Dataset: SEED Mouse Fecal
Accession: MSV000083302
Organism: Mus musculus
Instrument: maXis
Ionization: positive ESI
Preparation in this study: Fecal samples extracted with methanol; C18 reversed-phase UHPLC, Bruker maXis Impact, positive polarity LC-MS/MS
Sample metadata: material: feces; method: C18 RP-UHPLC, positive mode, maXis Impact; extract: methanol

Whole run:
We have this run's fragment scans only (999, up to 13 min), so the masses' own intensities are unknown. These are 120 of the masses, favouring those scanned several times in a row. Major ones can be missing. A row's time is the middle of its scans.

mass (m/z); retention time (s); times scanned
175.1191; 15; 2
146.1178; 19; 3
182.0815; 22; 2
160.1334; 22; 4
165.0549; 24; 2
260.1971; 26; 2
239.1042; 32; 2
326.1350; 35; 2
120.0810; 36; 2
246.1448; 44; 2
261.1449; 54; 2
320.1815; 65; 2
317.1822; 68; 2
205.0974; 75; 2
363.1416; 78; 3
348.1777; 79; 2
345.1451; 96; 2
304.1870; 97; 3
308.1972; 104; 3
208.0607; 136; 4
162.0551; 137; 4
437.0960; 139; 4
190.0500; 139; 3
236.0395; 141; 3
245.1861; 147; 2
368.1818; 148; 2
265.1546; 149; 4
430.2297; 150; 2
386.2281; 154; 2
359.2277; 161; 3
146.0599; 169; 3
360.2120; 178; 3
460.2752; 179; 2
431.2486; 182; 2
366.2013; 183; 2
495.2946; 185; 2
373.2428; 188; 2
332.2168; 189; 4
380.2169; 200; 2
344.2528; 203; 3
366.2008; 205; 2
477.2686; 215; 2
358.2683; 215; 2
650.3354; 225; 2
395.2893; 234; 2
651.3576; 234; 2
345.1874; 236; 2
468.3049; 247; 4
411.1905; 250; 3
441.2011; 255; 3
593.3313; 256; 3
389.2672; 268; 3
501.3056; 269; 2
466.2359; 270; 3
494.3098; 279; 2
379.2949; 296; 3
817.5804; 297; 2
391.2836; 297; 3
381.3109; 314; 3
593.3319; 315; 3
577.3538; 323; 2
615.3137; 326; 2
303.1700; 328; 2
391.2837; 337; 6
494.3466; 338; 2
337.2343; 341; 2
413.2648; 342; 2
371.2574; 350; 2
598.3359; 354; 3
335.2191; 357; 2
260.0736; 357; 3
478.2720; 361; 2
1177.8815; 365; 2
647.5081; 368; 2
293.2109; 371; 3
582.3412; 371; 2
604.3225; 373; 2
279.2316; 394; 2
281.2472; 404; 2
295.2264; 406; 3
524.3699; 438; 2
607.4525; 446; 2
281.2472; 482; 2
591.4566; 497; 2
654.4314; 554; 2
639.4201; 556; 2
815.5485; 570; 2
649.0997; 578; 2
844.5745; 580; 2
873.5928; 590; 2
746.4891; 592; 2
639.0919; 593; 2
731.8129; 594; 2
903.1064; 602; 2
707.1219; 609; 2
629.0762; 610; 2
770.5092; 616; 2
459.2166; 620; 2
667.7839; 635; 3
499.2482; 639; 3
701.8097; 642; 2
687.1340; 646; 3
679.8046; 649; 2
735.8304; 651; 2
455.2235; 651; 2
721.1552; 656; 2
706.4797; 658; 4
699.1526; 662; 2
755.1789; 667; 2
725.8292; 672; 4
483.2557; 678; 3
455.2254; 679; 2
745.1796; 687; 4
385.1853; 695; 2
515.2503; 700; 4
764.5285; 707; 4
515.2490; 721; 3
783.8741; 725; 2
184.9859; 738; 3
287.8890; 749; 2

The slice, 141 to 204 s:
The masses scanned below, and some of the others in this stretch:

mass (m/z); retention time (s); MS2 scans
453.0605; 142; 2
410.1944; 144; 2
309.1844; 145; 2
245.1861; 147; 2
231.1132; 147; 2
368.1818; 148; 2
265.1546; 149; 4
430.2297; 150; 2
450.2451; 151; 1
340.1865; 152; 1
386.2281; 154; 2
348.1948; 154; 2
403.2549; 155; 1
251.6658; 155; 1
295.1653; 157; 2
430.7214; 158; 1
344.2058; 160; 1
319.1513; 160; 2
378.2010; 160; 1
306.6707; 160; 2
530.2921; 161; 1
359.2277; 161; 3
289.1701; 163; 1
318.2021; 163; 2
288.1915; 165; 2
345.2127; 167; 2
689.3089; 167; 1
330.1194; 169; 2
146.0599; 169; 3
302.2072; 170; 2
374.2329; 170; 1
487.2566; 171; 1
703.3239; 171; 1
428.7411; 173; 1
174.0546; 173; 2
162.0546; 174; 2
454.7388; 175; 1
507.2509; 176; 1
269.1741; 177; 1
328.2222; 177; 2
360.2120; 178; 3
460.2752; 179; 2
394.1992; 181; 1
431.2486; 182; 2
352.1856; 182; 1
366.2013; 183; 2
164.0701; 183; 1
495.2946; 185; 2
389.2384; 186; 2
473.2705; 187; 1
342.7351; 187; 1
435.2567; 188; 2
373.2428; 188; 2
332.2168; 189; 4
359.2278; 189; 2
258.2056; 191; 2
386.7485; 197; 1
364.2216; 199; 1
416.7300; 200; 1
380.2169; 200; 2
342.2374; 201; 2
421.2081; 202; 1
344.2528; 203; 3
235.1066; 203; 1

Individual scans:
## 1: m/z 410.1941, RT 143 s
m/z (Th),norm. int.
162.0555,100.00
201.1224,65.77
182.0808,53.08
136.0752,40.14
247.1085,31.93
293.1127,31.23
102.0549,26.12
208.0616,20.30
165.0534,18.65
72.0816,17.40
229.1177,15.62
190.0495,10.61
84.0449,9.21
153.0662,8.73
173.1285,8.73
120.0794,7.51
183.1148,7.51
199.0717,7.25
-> [M+H]+ of C19H27N3O7; a weak lead is Glu-Val-Tyr, CC(C)C(NC(=O)C(N)CCC(=O)O)C(=O)NC(Cc1ccc(O)cc1)C(=O)O or something close to it. Confidence 0.52.
Assigned peaks: 293.1127 C14H17N2O5+ (loss of C5H11NO2) | 247.1085 C13H15N2O3+ (loss of C6H13NO4) | 229.1177 C10H17N2O4+ (loss of C9H11NO3) | 201.1224 C9H17N2O3+ | 199.0717 C8H11N2O4+ | 190.0495 C10H8NO3+ | 182.0808 C9H12NO3+ | 173.1285 C8H17N2O2+ | 165.0534 C7H7N3O2+• | 162.0555 C9H8NO2+ | 153.0662 C7H9N2O2+ | 136.0752 C8H10NO+ | 102.0549 C4H8NO2+ | 84.0449 C4H6NO+ | 72.0816 C4H10N+
Structure candidates for C19H27N3O7 [M+H]+, most likely first: Glu-Val-Tyr, CC(C)C(NC(=O)C(N)CCC(=O)O)C(=O)NC(Cc1ccc(O)cc1)C(=O)O 0.08 | Val-Glu-Tyr, CC(C)C(N)C(=O)NC(CCC(=O)O)C(=O)NC(Cc1ccc(O)cc1)C(=O)O 0.05 | something else 0.87

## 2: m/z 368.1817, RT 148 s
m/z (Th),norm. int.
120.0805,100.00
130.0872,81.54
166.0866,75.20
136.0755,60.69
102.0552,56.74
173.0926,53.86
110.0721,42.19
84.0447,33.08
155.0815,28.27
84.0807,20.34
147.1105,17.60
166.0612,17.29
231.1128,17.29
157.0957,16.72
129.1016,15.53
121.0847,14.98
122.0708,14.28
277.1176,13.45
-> Tentative composition C17H26N3O6+. The call may need more than this one scan. Confidence 0.64.
Assigned peaks: 277.1176 C14H17N2O4+ (loss of C3H9NO2) | 231.1128 C13H15N2O2+ (loss of C4H11NO4) | 173.0926 C7H13N2O3+ (loss of C10H13NO3) | 166.0866 C9H12NO2+ | 166.0612 C7H8N3O2+ | 155.0815 C7H11N2O2+ | 136.0755 C8H10NO+ | 130.0872 C6H12NO2+ | 129.1016 C6H13N2O+ | 122.0708 C6H8N3+ | 120.0805 C8H10N+ | 110.0721 C5H8N3+ | 102.0552 C4H8NO2+ | 84.0807 C5H10N+ | 84.0447 C4H6NO+
Structure candidates for C17H25N3O6 [M+H]+, most likely first: Ser-Tyr-Val, CC(C)C(NC(=O)C(Cc1ccc(O)cc1)NC(=O)C(N)CO)C(=O)O 0.25 | Tyr-Ser-Val, CC(C)C(NC(=O)C(CO)NC(=O)C(N)Cc1ccc(O)cc1)C(=O)O 0.16 | something else 0.59

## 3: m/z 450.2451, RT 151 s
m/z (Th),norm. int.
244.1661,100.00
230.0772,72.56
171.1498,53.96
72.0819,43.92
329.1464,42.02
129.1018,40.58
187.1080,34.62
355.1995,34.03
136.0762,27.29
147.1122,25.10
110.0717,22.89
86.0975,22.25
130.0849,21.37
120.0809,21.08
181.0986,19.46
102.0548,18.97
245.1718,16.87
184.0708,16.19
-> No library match. Formula: undetermined. Small ions: 171.1498 C9H19N2O+, 147.1122 C6H15N2O2+, 136.0762 C8H10NO+, 120.0809 C8H10N+, 102.0548 C4H8NO2+. Possible markers: 136.0762 (tyrosine immonium), 120.0809 (phenylalanine immonium).

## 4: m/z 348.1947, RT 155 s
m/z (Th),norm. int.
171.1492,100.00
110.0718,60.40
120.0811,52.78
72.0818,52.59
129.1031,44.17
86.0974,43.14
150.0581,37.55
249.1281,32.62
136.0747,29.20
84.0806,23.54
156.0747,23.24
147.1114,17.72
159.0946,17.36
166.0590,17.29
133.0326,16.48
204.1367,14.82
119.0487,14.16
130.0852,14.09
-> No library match. Formula: undetermined. Small ions: 171.1492 C9H19N2O+, 120.0811 C8H10N+, 84.0806 C5H10N+. Possible markers: 120.0811 (phenylalanine immonium), 84.0806 (lysine or pipecolate immonium).

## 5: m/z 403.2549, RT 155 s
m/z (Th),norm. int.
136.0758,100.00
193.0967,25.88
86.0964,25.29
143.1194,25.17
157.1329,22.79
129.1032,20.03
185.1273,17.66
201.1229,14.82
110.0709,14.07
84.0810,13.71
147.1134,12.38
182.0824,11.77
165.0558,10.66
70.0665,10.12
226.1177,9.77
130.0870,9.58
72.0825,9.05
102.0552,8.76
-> Likely formula C18H34N4O6 ([M+H]+, ion C18H35N4O6+). Confidence 0.90. Likely class: Polypeptides. A better scan would help confirm this.
Assigned peaks: 226.1177 C10H16N3O3+ (loss of C8H19NO3) | 201.1229 C9H17N2O3+ | 193.0967 C10H13N2O2+ | 157.1329 C8H17N2O+ | 147.1134 C6H15N2O2+ | 136.0758 C8H10NO+ | 130.0870 C6H12NO2+ | 110.0709 C5H8N3+ | 102.0552 C4H8NO2+ | 86.0964 C5H12N+ | 84.0810 C5H10N+

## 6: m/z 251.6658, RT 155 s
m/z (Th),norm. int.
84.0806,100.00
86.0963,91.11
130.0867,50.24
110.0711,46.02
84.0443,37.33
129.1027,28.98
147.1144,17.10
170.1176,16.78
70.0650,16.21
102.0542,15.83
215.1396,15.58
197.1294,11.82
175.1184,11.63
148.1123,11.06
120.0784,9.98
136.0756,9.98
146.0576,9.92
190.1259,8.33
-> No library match. Formula: undetermined.

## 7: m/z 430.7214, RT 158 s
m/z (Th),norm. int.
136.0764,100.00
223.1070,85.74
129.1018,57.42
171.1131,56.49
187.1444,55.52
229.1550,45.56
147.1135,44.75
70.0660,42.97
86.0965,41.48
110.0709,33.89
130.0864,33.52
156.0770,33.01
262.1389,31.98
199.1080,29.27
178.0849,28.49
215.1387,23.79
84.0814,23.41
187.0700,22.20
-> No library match. Formula: undetermined. Small ions: 130.0864 C6H12NO2+, 110.0709 C5H8N3+, 86.0965 C5H12N+, 84.0814 C5H10N+. Possible markers: 110.0709 (histidine immonium), 86.0965 (leucine or isoleucine immonium), 84.0814 (lysine or pipecolate immonium).

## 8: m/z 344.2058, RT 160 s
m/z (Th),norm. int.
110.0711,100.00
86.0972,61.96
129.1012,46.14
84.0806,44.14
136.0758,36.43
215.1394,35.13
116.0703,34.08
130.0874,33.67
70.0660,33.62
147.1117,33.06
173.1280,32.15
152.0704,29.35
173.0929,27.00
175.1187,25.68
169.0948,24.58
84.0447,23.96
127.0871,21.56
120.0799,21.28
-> Tentative composition C17H30NO6+. Another ion of the same compound would help confirm this. Some main peaks are unassigned, so the spectrum may be mixed.

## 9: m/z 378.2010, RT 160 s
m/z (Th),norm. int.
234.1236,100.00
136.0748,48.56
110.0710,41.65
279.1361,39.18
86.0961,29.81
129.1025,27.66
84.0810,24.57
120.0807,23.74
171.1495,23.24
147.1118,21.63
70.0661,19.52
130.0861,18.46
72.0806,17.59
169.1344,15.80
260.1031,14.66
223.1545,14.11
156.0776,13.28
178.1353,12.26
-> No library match. Formula: undetermined. Small ions: 171.1495 C9H19N2O+, 130.0861 C6H12NO2+, 129.1025 C6H13N2O+, 120.0807 C8H10N+, 110.0710 C5H8N3+, 86.0961 C5H12N+, 84.0810 C5H10N+, 72.0806 C4H10N+. Possible markers: 120.0807 (phenylalanine immonium), 110.0710 (histidine immonium), 86.0961 (leucine or isoleucine immonium).

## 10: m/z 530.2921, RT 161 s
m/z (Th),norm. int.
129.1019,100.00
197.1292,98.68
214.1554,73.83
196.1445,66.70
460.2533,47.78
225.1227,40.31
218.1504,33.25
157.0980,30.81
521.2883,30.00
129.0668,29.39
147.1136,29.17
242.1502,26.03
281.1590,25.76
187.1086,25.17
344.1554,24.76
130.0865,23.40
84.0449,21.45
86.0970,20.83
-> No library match. Formula: undetermined. Small ions: 130.0865 C6H12NO2+, 86.0970 C5H12N+, 84.0449 C4H6NO+. Possible markers: 86.0970 (leucine or isoleucine immonium), 84.0449 (glutamate or glutamine fragment).

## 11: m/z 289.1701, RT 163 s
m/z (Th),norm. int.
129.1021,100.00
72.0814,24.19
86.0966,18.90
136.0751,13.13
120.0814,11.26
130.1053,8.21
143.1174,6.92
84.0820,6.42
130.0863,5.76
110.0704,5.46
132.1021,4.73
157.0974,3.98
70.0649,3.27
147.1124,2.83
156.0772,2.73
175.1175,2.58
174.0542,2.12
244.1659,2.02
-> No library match. Formula: undetermined. Small ions: 130.0863 C6H12NO2+, 129.1021 C6H13N2O+, 86.0966 C5H12N+, 72.0814 C4H10N+. Possible markers: 86.0966 (leucine or isoleucine immonium).

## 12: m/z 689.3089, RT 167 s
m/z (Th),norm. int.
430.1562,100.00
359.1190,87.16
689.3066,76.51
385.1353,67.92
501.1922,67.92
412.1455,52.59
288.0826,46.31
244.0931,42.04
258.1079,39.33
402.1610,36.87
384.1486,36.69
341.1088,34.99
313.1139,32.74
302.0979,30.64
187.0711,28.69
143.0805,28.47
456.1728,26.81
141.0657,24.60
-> Tentative composition C27H45N8O13+. Confidence 0.69.
Assigned peaks: 689.3066 C27H45N8O13+ (precursor) | 501.1922 C19H29N6O10+ (loss of C8H16N2O3) | 302.0979 C11H16N3O7+ | 258.1079 C10H16N3O5+ | 187.0711 C7H11N2O4+ | 143.0805 C6H11N2O2+ | 141.0657 C6H9N2O2+

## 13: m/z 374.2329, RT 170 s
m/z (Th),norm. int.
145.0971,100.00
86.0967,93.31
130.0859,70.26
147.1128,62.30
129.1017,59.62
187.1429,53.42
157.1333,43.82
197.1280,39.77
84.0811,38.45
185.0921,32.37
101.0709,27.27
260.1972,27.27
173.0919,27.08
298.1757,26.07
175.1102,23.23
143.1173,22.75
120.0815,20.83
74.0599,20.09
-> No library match. Formula: undetermined. Small ions: 173.0919 C7H13N2O3+, 157.1333 C8H17N2O+, 147.1128 C6H15N2O2+, 145.0971 C6H13N2O2+, 101.0709 C4H9N2O+, 86.0967 C5H12N+, 84.0811 C5H10N+, 74.0599 C3H8NO+. Possible markers: 86.0967 (leucine or isoleucine immonium), 84.0811 (lysine or pipecolate immonium).

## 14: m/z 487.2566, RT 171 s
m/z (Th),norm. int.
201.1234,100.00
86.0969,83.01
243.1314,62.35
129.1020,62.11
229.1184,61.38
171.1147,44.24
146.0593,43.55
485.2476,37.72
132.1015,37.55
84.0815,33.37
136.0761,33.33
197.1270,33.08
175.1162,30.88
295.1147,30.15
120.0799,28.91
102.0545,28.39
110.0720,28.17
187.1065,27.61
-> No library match. Formula: undetermined. Small ions: 136.0761 C8H10NO+, 129.1020 C6H13N2O+, 102.0545 C4H8NO2+, 86.0969 C5H12N+. Possible markers: 136.0761 (tyrosine immonium), 86.0969 (leucine or isoleucine immonium).

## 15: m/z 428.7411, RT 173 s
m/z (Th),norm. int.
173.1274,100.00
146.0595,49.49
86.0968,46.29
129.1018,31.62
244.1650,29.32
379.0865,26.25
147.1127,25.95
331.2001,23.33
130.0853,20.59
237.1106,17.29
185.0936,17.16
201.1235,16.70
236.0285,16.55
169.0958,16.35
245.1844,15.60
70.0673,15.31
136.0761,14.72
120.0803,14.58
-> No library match. Formula: undetermined. Small ions: 147.1127 C6H15N2O2+, 136.0761 C8H10NO+, 120.0803 C8H10N+, 86.0968 C5H12N+. Possible markers: 86.0968 (leucine or isoleucine immonium).

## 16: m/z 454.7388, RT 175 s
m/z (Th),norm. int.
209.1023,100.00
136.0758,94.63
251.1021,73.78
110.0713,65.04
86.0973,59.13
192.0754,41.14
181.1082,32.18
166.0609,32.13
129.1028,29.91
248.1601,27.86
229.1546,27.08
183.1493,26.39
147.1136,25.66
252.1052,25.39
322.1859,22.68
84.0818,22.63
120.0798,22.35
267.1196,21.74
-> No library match. Formula: undetermined. Small ions: 136.0758 C8H10NO+, 129.1028 C6H13N2O+, 110.0713 C5H8N3+. Possible markers: 136.0758 (tyrosine immonium), 110.0713 (histidine immonium).

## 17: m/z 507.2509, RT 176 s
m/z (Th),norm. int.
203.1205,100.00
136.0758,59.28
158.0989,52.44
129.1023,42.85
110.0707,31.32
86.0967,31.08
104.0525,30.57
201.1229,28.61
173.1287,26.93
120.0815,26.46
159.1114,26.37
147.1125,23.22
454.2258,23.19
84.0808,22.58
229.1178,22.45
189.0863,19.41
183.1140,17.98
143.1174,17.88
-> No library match. Formula: undetermined. Small ions: 173.1287 C8H17N2O2+, 147.1125 C6H15N2O2+, 136.0758 C8H10NO+, 129.1023 C6H13N2O+, 110.0707 C5H8N3+, 86.0967 C5H12N+, 84.0808 C5H10N+. Possible markers: 136.0758 (tyrosine immonium), 110.0707 (histidine immonium), 86.0967 (leucine or isoleucine immonium).

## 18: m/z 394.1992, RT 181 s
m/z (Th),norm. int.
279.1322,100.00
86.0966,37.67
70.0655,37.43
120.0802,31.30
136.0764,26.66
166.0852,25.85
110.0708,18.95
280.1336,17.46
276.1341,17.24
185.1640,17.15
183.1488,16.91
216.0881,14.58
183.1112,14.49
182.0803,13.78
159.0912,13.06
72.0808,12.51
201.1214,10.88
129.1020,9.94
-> Tentative composition C19H28N3O6+. Confidence 0.54.
Assigned peaks: 276.1341 C14H18N3O3+ (loss of C5H10O3) | 185.1640 C10H21N2O+ | 183.1488 C10H19N2O+ | 182.0803 C9H12NO3+ | 166.0852 C9H12NO2+ | 159.0912 C10H11N2+ | 136.0764 C8H10NO+ | 129.1020 C6H13N2O+ | 120.0802 C8H10N+ | 110.0708 C5H8N3+ | 86.0966 C5H12N+ | 72.0808 C4H10N+ | 70.0655 C4H8N+

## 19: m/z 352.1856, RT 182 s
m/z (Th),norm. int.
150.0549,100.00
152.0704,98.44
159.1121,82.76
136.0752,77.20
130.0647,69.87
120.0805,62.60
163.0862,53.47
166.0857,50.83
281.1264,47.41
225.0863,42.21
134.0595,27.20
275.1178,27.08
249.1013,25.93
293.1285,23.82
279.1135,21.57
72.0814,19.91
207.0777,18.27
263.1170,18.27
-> Likely formula C17H25N3O5 ([M+H]+, ion C17H26N3O5+). Confidence 0.98.
Assigned peaks: 281.1264 C14H19NO5+• | 263.1170 C17H15N2O+ | 249.1013 C16H13N2O+ | 225.0863 C10H13N2O4+ (loss of C7H13NO) | 166.0857 C9H12NO2+ (loss of C8H14N2O3) | 163.0862 C9H11N2O+ (loss of C8H15NO4) | 159.1121 C7H15N2O2+ (loss of C10H11NO3) | 152.0704 C8H10NO2+ | 150.0549 C8H8NO2+ | 136.0752 C8H10NO+ | 134.0595 C8H8NO+ | 130.0647 C9H8N+ | 120.0805 C8H10N+ | 72.0814 C4H10N+
Structure candidates for C17H25N3O5 [M+H]+, most likely first: Val-Ser-Phe, CC(C)C(N)C(=O)NC(CO)C(=O)NC(Cc1ccccc1)C(=O)O 0.15 | Ser-Val-Phe, CC(C)C(NC(=O)C(N)CO)C(=O)NC(Cc1ccccc1)C(=O)O 0.06 | something else 0.79

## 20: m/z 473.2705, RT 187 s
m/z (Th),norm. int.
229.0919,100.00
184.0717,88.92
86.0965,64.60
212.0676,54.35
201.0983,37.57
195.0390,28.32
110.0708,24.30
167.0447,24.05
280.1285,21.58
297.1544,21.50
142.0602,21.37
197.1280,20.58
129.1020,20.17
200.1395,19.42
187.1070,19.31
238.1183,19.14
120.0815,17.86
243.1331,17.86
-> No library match. Formula: undetermined. Small ions: 129.1020 C6H13N2O+, 120.0815 C8H10N+, 110.0708 C5H8N3+, 86.0965 C5H12N+. Possible markers: 120.0815 (phenylalanine immonium), 110.0708 (histidine immonium).

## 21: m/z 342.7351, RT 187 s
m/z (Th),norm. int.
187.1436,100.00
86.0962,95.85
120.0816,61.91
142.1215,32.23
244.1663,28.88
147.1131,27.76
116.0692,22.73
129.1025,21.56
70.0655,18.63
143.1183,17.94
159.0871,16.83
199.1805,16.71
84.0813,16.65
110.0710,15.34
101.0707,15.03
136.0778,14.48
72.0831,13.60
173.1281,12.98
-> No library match. Formula: undetermined. Small ions: 129.1025 C6H13N2O+, 110.0710 C5H8N3+, 101.0707 C4H9N2O+, 86.0962 C5H12N+, 84.0813 C5H10N+, 70.0655 C4H8N+. Possible markers: 110.0710 (histidine immonium), 86.0962 (leucine or isoleucine immonium), 84.0813 (lysine or pipecolate immonium).

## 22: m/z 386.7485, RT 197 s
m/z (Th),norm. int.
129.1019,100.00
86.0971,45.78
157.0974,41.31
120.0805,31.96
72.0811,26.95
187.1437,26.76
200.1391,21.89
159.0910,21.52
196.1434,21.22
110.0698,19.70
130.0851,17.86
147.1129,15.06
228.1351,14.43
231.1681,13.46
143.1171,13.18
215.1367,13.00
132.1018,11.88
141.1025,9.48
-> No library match. Formula: undetermined. Small ions: 159.0910 C10H11N2+, 157.0974 C7H13N2O2+, 147.1129 C6H15N2O2+, 141.1025 C7H13N2O+, 132.1018 C6H14NO2+, 120.0805 C8H10N+, 86.0971 C5H12N+, 72.0811 C4H10N+. Possible markers: 159.0910 (tryptophan immonium), 120.0805 (phenylalanine immonium), 86.0971 (leucine or isoleucine immonium).

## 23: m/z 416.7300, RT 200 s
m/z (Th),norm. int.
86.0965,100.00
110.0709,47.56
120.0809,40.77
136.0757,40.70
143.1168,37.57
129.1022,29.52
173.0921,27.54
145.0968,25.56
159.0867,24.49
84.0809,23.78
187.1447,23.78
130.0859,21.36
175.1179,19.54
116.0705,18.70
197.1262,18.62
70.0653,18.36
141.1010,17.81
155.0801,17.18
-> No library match. Formula: undetermined. Small ions: 173.0921 C7H13N2O3+, 145.0968 C6H13N2O2+, 136.0757 C8H10NO+, 129.1022 C6H13N2O+, 120.0809 C8H10N+, 116.0705 C5H10NO2+, 110.0709 C5H8N3+, 86.0965 C5H12N+, 84.0809 C5H10N+, 70.0653 C4H8N+. Possible markers: 136.0757 (tyrosine immonium), 120.0809 (phenylalanine immonium), 110.0709 (histidine immonium).

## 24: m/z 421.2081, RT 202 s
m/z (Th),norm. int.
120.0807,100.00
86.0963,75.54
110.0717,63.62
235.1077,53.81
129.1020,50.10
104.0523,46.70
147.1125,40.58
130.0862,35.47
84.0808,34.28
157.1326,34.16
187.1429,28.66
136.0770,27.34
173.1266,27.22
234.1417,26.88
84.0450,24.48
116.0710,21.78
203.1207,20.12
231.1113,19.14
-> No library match. Formula: undetermined. Small ions: 147.1125 C6H15N2O2+, 130.0862 C6H12NO2+, 129.1020 C6H13N2O+, 120.0807 C8H10N+, 116.0710 C5H10NO2+, 86.0963 C5H12N+, 84.0808 C5H10N+, 84.0450 C4H6NO+. Possible markers: 120.0807 (phenylalanine immonium), 86.0963 (leucine or isoleucine immonium), 84.0808 (lysine or pipecolate immonium).

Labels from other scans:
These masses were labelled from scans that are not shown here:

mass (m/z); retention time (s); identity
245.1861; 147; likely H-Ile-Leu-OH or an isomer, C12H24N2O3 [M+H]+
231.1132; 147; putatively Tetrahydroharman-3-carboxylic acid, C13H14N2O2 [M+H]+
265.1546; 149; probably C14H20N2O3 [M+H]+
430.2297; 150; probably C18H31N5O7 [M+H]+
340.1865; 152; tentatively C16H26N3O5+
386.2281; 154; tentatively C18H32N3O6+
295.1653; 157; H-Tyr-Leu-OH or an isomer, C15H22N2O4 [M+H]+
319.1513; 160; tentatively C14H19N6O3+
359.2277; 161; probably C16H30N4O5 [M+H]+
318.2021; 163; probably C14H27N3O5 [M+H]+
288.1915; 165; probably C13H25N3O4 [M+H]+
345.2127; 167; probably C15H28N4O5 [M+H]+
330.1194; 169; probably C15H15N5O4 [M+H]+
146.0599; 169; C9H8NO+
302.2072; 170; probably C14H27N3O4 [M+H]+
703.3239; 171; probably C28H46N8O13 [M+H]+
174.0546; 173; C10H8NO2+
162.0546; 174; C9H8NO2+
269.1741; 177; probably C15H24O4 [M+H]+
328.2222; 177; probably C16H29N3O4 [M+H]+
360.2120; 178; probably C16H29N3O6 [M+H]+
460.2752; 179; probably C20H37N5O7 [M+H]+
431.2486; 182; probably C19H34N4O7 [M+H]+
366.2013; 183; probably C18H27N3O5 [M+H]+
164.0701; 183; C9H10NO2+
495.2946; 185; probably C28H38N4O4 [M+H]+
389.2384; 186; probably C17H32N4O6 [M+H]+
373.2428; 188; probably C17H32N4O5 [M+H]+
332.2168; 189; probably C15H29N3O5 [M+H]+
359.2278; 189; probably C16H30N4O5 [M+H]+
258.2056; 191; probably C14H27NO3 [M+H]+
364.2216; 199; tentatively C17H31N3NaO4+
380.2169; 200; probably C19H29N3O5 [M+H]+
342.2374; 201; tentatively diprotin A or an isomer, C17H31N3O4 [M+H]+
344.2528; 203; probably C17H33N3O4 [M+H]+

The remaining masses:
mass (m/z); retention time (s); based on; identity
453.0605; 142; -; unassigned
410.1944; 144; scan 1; tentatively Glu-Val-Tyr or an isomer, C19H27N3O7 [M+H]+
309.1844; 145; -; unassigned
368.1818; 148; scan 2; tentatively C17H26N3O6+
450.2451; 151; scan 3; unassigned
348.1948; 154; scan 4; unassigned
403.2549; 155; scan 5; probably C18H34N4O6 [M+H]+
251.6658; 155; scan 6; unassigned
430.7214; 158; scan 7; unassigned
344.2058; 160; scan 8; tentatively C17H30NO6+ (the spectrum may be mixed)
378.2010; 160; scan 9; unassigned
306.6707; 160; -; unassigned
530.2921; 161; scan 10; unassigned
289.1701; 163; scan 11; unassigned
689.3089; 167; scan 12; tentatively C27H45N8O13+
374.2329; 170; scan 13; unassigned
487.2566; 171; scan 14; unassigned
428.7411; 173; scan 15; unassigned
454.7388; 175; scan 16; unassigned
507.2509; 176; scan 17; unassigned
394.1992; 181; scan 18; tentatively C19H28N3O6+
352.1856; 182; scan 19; probably C17H25N3O5 [M+H]+
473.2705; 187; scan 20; unassigned
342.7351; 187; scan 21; unassigned
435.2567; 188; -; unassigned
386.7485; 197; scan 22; unassigned
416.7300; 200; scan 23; unassigned
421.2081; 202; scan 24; unassigned
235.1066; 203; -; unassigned